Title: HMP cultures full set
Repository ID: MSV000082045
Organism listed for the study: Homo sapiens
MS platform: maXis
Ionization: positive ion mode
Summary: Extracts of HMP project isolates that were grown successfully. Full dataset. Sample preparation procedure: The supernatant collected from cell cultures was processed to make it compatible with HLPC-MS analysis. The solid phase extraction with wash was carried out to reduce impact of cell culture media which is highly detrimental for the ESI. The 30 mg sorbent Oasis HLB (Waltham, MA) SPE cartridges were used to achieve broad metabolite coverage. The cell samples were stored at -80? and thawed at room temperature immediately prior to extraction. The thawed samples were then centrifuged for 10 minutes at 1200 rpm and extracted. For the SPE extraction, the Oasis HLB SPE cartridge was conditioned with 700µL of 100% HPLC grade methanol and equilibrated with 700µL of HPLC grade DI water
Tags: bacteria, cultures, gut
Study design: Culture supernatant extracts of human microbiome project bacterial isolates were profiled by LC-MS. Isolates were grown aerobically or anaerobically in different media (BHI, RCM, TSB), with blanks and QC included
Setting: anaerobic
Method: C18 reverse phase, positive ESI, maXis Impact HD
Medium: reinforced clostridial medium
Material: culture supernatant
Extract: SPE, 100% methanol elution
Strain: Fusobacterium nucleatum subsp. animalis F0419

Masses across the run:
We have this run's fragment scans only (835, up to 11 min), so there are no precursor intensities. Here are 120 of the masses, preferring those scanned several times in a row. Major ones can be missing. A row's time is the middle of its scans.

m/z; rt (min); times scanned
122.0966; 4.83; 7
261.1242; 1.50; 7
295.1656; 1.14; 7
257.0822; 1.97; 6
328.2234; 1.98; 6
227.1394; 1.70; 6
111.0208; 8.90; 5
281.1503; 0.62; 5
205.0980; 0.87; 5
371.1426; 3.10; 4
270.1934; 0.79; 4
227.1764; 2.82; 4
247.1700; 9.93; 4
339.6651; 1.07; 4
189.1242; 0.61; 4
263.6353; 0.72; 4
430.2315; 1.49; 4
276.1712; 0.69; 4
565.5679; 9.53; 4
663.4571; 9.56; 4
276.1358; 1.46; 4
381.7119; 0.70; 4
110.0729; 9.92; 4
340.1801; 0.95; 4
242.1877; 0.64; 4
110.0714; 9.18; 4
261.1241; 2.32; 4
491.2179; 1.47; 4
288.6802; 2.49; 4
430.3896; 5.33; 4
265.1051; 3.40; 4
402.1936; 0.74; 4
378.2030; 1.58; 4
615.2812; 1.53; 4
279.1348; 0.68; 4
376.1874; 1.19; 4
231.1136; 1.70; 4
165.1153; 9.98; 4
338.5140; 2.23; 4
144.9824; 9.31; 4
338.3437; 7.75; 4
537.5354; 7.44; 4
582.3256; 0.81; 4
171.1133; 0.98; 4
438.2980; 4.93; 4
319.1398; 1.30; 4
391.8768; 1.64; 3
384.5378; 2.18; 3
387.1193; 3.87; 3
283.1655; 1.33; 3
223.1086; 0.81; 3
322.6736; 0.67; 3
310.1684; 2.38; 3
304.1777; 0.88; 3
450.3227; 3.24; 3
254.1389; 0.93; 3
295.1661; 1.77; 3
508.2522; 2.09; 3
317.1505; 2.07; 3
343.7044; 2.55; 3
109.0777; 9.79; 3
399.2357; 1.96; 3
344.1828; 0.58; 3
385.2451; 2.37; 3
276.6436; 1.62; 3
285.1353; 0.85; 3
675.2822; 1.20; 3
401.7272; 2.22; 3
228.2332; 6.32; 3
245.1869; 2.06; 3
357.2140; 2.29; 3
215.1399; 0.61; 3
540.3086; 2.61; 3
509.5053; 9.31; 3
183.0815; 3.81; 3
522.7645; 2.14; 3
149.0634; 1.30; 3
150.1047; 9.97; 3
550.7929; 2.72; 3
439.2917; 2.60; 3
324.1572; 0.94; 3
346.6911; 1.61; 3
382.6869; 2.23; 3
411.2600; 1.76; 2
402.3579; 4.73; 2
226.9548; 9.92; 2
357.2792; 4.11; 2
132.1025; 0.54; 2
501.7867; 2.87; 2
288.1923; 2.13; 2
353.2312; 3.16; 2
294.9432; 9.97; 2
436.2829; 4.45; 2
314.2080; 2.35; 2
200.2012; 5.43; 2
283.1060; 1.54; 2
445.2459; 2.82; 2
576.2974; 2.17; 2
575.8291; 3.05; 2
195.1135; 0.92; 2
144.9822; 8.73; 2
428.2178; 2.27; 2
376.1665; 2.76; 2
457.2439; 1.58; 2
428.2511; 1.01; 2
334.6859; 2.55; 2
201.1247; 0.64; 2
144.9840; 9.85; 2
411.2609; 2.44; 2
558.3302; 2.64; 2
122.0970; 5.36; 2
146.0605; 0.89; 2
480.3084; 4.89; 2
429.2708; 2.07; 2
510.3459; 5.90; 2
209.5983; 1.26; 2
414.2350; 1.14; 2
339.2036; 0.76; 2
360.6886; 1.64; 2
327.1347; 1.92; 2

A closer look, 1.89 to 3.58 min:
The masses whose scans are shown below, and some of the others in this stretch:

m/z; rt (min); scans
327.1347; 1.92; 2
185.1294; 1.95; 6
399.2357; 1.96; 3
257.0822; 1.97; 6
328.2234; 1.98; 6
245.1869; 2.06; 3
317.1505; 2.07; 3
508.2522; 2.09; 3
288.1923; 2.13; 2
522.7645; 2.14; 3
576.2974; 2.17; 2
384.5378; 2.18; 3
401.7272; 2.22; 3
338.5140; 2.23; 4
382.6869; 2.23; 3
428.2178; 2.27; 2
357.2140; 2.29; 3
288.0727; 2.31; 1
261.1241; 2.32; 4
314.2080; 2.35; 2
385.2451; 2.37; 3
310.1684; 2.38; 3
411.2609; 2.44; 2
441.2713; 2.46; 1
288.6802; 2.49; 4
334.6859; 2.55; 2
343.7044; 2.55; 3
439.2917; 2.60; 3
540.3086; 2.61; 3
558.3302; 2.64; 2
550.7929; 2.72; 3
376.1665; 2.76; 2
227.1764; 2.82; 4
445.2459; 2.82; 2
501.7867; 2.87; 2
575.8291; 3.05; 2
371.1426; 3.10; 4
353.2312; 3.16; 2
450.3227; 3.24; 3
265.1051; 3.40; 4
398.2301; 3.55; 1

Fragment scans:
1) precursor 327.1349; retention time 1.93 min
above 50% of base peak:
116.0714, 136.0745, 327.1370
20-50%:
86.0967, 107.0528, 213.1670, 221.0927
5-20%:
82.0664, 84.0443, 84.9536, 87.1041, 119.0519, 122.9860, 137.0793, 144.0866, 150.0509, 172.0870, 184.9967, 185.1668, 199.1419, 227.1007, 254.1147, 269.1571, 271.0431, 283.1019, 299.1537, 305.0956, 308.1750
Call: Likely formula C18H18N2O4 ([M+H]+, ion C18H19N2O4+). A better scan would help confirm this.
Peaks: 327.1370: C18H19N2O4+ precursor; 221.0927: C11H13N2O3+; 116.0714: C5H10NO2+; 86.0967: C5H12N+; 84.0443: C4H6NO+; 82.0664: C5H8N+
Ranked candidates for C18H18N2O4 [M+H]+: O=C1NC(Cc2ccc(O)cc2)C(=O)NC1Cc1ccc(O)cc1, p=0.39; not listed, p=0.61

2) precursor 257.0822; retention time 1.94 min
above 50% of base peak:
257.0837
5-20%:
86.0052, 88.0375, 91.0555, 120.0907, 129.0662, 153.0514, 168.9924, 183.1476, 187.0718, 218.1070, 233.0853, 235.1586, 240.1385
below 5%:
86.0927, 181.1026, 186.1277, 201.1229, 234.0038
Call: Best ion formula, uncertain: C10H18NaO4S+. Another ion of the same compound would help confirm this.

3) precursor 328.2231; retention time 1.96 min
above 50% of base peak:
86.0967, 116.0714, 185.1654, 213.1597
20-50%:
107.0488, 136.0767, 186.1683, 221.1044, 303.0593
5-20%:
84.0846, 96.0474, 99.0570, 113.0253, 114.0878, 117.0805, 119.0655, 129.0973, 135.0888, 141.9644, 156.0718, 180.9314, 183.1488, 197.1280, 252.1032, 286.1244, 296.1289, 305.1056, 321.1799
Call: Likely formula C16H29N3O4 ([M+H]+, ion C16H30N3O4+). Likely class: Carboxylic acids and derivatives.
Peaks: 213.1597: C11H21N2O2+; 197.1280: C10H17N2O2+; 185.1654: C10H21N2O+; 183.1488: C10H19N2O+; 136.0767: C8H10NO+; 116.0714: C5H10NO2+; 107.0488: C7H7O+; 86.0967: C5H12N+
Ranked candidates for C16H29N3O4 [M+H]+: Leu-Val-Pro, CC(C)CC(N)C(=O)NC(C(=O)N1CCCC1C(=O)O)C(C)C, p=0.16; Ile-Val-Pro, CCC(C)C(N)C(=O)NC(C(=O)N1CCCC1C(=O)O)C(C)C, p=0.14; Val-Leu-Pro, CC(C)CC(NC(=O)C(N)C(C)C)C(=O)N1CCCC1C(=O)O, p=0.11; Val-Ile-Pro, CCC(C)C(NC(=O)C(N)C(C)C)C(=O)N1CCCC1C(=O)O, p=0.09; not listed, p=0.50

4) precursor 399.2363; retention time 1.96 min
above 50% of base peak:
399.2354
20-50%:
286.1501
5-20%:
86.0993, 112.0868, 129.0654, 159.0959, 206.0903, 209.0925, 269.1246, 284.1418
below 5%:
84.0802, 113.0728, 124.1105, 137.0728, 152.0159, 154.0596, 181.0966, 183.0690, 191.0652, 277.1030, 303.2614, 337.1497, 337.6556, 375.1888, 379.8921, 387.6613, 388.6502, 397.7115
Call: Likely formula C17H30N6O5 ([M+H]+, ion C17H31N6O5+). A better scan would help confirm this.
Peaks: 399.2354: C17H31N6O5+ precursor; 286.1501: C11H20N5O4+; 284.1418: C16H18N3O2+; 269.1246: C11H17N4O4+; 209.0925: C10H13N2O3+; 183.0690: C12H9NO+•; 181.0966: C9H13N2O2+; 129.0654: C5H9N2O2+; 112.0868: C5H10N3+; 84.0802: C5H10N+

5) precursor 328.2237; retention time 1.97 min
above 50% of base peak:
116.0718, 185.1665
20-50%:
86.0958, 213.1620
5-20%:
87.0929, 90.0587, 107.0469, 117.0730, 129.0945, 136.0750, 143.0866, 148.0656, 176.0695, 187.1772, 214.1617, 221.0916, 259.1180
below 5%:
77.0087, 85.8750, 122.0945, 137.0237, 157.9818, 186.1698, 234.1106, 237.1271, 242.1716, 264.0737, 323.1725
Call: Likely formula C16H29N3O4 ([M+H]+, ion C16H30N3O4+). Likely class: Carboxylic acids and derivatives.
Peaks: 185.1665: C10H21N2O+; 176.0695: C10H10NO2+; 143.0866: C11H11+; 137.0237: C7H5O3+; 136.0750: C8H10NO+; 116.0718: C5H10NO2+; 87.0929: C4H11N2+; 86.0958: C5H12N+
Ranked candidates for C16H29N3O4 [M+H]+: Val-Leu-Pro, CC(C)CC(NC(=O)C(N)C(C)C)C(=O)N1CCCC1C(=O)O, p=0.29; Val-Ile-Pro, CCC(C)C(NC(=O)C(N)C(C)C)C(=O)N1CCCC1C(=O)O, p=0.14; Ile-Val-Pro, CCC(C)C(N)C(=O)NC(C(=O)N1CCCC1C(=O)O)C(C)C, p=0.06; Leu-Val-Pro, CC(C)CC(N)C(=O)NC(C(=O)N1CCCC1C(=O)O)C(C)C, p=0.05; not listed, p=0.46

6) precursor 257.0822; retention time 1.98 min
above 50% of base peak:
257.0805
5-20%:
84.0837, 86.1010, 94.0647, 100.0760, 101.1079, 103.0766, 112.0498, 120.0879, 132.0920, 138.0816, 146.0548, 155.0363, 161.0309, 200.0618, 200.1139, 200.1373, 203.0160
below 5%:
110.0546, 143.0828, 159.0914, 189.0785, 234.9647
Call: Best ion formula, uncertain: C10H18NaO4S+. Another ion of the same compound would help confirm this.

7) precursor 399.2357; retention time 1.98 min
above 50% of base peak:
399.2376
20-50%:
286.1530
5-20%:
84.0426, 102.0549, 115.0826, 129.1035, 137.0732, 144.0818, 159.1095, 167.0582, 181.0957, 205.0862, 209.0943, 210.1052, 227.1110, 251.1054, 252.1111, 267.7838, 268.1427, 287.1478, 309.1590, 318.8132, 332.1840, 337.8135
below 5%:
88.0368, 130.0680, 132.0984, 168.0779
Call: Likely formula C17H30N6O5 ([M+H]+, ion C17H31N6O5+). A better scan would help confirm this.
Peaks: 399.2376: C17H31N6O5+ precursor; 287.1478: C10H19N6O4+; 251.1054: C15H13N3O+•; 209.0943: C13H11N3+•; 205.0862: C12H13O3+; 168.0779: C7H10N3O2+; 167.0582: C8H9NO3+•; 144.0818: C10H10N+; 129.1035: C6H13N2O+; 102.0549: C4H8NO2+

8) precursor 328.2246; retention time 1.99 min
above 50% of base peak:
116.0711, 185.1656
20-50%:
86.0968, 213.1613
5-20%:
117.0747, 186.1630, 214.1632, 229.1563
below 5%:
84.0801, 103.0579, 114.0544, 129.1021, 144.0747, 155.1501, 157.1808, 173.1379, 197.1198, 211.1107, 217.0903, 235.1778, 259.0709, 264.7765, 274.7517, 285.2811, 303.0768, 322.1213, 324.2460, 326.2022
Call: Likely formula C16H29N3O4 ([M+H]+, ion C16H30N3O4+).
Peaks: 229.1563: C11H21N2O3+ (loss of C5H9NO); 213.1613: C11H21N2O2+; 185.1656: C10H21N2O+; 116.0711: C5H10NO2+; 86.0968: C5H12N+; 84.0801: C5H10N+
Ranked candidates for C16H29N3O4 [M+H]+: Val-Leu-Pro, CC(C)CC(NC(=O)C(N)C(C)C)C(=O)N1CCCC1C(=O)O, p=0.29; Val-Ile-Pro, CCC(C)C(NC(=O)C(N)C(C)C)C(=O)N1CCCC1C(=O)O, p=0.14; Ile-Val-Pro, CCC(C)C(N)C(=O)NC(C(=O)N1CCCC1C(=O)O)C(C)C, p=0.06; Leu-Val-Pro, CC(C)CC(N)C(=O)NC(C(=O)N1CCCC1C(=O)O)C(C)C, p=0.05; not listed, p=0.46

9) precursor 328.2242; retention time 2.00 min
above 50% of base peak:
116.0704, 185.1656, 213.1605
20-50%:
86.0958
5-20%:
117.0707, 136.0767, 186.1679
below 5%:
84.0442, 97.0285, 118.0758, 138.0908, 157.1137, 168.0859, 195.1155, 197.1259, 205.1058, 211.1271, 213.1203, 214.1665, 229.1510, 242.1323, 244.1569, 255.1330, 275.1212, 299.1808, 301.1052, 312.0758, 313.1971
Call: Likely formula C16H29N3O4 ([M+H]+, ion C16H30N3O4+). Likely class: Carboxylic acids and derivatives.
Peaks: 213.1605: C11H21N2O2+; 185.1656: C10H21N2O+; 136.0767: C8H10NO+; 117.0707: C9H9+; 116.0704: C5H10NO2+; 86.0958: C5H12N+
Ranked candidates for C16H29N3O4 [M+H]+: Val-Leu-Pro, CC(C)CC(NC(=O)C(N)C(C)C)C(=O)N1CCCC1C(=O)O, p=0.29; Val-Ile-Pro, CCC(C)C(NC(=O)C(N)C(C)C)C(=O)N1CCCC1C(=O)O, p=0.14; Ile-Val-Pro, CCC(C)C(N)C(=O)NC(C(=O)N1CCCC1C(=O)O)C(C)C, p=0.06; Leu-Val-Pro, CC(C)CC(N)C(=O)NC(C(=O)N1CCCC1C(=O)O)C(C)C, p=0.05; not listed, p=0.46

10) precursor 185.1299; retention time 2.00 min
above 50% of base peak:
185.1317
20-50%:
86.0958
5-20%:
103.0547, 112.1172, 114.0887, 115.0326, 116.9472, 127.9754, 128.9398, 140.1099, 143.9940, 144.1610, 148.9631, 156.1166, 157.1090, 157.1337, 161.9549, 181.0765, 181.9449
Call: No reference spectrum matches. No formula scored well. Mass differences fit CH3NO to 140.1099.

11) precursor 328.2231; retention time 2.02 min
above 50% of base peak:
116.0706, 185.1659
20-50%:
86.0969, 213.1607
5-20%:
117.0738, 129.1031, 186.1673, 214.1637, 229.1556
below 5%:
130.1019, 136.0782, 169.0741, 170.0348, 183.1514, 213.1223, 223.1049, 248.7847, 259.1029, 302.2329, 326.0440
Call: Likely formula C16H29N3O4 ([M+H]+, ion C16H30N3O4+). Likely class: Carboxylic acids and derivatives.
Peaks: 229.1556: C11H21N2O3+ (loss of C5H9NO); 213.1607: C11H21N2O2+; 185.1659: C10H21N2O+; 129.1031: C6H13N2O+; 116.0706: C5H10NO2+; 86.0969: C5H12N+
Ranked candidates for C16H29N3O4 [M+H]+: Val-Leu-Pro, CC(C)CC(NC(=O)C(N)C(C)C)C(=O)N1CCCC1C(=O)O, p=0.29; Val-Ile-Pro, CCC(C)C(NC(=O)C(N)C(C)C)C(=O)N1CCCC1C(=O)O, p=0.14; Ile-Val-Pro, CCC(C)C(N)C(=O)NC(C(=O)N1CCCC1C(=O)O)C(C)C, p=0.06; Leu-Val-Pro, CC(C)CC(N)C(=O)NC(C(=O)N1CCCC1C(=O)O)C(C)C, p=0.05; not listed, p=0.46

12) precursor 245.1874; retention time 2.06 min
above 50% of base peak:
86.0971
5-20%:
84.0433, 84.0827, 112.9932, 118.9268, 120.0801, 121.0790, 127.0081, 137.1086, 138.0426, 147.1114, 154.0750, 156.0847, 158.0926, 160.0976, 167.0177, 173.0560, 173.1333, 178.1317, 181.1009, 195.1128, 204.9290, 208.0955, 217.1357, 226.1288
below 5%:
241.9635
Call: Likely formula C12H24N2O3 ([M+H]+, ion C12H25N2O3+). A better scan would help confirm this.
Peaks: 160.0976: C7H14NO3+ (loss of C5H11N); 120.0801: C8H10N+; 86.0971: C5H12N+; 84.0433: C4H6NO+
Ranked candidates for C12H24N2O3 [M+H]+: Leucylleucine, CC(C)CC(N)C(=O)NC(CC(C)C)C(=O)O, p=0.13; H-Leu-Ile-OH, CCC(C)C(NC(=O)C(N)CC(C)C)C(=O)O, p=0.04; H-Ile-Leu-OH, CCC(C)C(N)C(=O)NC(CC(C)C)C(=O)O, p=0.03; not listed, p=0.80

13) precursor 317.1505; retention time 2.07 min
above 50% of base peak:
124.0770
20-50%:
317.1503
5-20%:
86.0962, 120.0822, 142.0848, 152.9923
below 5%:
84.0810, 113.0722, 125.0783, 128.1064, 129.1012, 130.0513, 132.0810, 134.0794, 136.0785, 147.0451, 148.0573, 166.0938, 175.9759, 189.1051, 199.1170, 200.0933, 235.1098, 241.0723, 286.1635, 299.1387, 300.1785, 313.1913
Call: Likely formula C17H20N2O4 ([M+H]+, ion C17H21N2O4+).
Peaks: 317.1503: C17H21N2O4+ precursor; 299.1387: C17H19N2O3+ (loss of H2O); 235.1098: C12H15N2O3+ (loss of C5H6O); 124.0770: C7H10NO+; 86.0962: C5H12N+

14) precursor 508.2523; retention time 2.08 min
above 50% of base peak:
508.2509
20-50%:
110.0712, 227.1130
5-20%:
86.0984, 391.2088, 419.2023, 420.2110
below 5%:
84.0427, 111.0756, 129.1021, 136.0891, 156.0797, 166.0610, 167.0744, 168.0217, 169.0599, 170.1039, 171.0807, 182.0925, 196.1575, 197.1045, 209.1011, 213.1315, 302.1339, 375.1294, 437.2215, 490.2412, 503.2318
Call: Likely formula C22H33N7O7 ([M+H]+, ion C22H34N7O7+).
Peaks: 508.2509: C22H34N7O7+ precursor; 490.2412: C22H32N7O6+ (loss of H2O); 419.2023: C19H27N6O5+ (loss of C3H7NO2); 391.2088: C18H27N6O4+; 375.1294: C17H19N4O6+; 302.1339: C12H20N3O6+; 197.1045: C8H13N4O2+; 182.0925: C8H12N3O2+; 171.0807: C12H11O+; 170.1039: C6H12N5O+; 166.0610: C7H8N3O2+; 129.1021: C6H13N2O+; 110.0712: C5H8N3+
Ranked candidates for C22H33N7O7 [M+H]+: CC(C)CC(NC(=O)CNC(=O)C1CCC(=O)N1)C(=O)NC(Cc1cnc[nH]1)C(=O)NC(C)C(=O)O (in silico), p=0.12; CCC(C)C(NC(=O)CNC(=O)C1CCC(=O)N1)C(=O)NC(Cc1cnc[nH]1)C(=O)NC(C)C(=O)O (in silico), p=0.07; not listed, p=0.81

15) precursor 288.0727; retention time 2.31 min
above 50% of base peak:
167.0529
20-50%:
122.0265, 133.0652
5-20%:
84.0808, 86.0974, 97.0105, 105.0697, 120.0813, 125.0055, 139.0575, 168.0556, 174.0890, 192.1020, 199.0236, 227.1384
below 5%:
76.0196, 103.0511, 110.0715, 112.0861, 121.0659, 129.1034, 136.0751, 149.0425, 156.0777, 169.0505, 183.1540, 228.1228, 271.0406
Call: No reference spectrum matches. Ranked ion formulas (unconfirmed): C12H18NO3S2+, score 0.23. Low-mass fragments fit 105.0697 C8H9+, 86.0974 C5H12N+, 84.0808 C5H10N+.

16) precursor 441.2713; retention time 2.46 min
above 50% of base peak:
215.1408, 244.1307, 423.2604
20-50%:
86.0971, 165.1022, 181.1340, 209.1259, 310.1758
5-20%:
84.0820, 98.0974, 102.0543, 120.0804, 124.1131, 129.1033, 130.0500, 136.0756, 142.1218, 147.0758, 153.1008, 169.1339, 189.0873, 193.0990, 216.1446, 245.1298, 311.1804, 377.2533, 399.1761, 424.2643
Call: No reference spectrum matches. Ranked ion formulas (unconfirmed): C24H38N2NaO4+, score 0.12. Mass differences fit H2O to 423.2604. Low-mass fragments fit 147.0758 C5H11N2O3+, 130.0500 C5H8NO3+, 129.1033 C6H13N2O+, 124.1131 C8H14N+, 102.0543 C4H8NO2+, 98.0974 C6H12N+, 86.0971 C5H12N+, 84.0820 C5H10N+.

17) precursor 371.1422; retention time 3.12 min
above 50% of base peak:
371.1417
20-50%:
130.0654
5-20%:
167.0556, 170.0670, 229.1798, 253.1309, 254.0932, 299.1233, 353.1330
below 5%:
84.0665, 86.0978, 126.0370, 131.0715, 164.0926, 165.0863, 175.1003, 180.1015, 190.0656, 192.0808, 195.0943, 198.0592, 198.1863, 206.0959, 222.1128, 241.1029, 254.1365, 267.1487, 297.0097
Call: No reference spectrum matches. No formula scored well. Mass differences fit H2O to 353.1330. Low-mass fragments fit 130.0654 C9H8N+, 86.0978 C5H12N+.

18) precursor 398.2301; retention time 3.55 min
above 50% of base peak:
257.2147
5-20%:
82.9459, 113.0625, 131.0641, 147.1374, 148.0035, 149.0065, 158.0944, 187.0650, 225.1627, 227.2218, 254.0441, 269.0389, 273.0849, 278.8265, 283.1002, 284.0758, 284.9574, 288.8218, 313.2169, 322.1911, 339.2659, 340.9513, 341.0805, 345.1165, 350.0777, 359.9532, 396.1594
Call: Best ion formula, uncertain: C17H37NO7P+. Some main peaks are unassigned, so the spectrum may be mixed.

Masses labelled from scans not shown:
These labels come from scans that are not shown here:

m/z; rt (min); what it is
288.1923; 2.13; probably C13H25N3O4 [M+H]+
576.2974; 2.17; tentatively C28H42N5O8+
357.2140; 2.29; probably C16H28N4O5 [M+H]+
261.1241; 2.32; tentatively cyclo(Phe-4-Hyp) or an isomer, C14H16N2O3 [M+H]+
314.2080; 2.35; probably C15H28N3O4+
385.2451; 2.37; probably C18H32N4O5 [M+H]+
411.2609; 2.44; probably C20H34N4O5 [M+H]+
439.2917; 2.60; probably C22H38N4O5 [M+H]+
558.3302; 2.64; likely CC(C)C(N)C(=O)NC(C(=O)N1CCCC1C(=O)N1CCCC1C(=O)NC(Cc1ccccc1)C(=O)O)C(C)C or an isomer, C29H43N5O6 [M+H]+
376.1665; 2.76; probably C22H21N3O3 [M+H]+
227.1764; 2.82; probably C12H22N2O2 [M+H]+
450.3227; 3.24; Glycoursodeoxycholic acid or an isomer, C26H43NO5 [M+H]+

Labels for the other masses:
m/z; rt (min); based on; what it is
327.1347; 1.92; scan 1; probably C18H18N2O4 [M+H]+
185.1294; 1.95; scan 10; no label
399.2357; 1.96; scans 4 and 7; probably C17H30N6O5 [M+H]+
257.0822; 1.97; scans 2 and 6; tentatively C10H18NaO4S+
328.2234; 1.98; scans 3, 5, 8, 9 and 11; probably C16H29N3O4 [M+H]+
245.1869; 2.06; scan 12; probably C12H24N2O3 [M+H]+
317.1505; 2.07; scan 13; probably C17H20N2O4 [M+H]+
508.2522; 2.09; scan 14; probably C22H33N7O7 [M+H]+
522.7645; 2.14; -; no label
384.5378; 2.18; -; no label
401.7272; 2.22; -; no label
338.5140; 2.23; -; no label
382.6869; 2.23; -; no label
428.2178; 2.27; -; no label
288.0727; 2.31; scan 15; no label
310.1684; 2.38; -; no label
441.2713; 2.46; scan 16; no label
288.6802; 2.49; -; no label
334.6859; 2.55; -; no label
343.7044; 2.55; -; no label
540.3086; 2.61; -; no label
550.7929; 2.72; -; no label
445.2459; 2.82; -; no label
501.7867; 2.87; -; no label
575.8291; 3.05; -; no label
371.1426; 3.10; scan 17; no label
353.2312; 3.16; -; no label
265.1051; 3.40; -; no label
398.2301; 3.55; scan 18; tentatively C17H37NO7P+ (the spectrum may be mixed)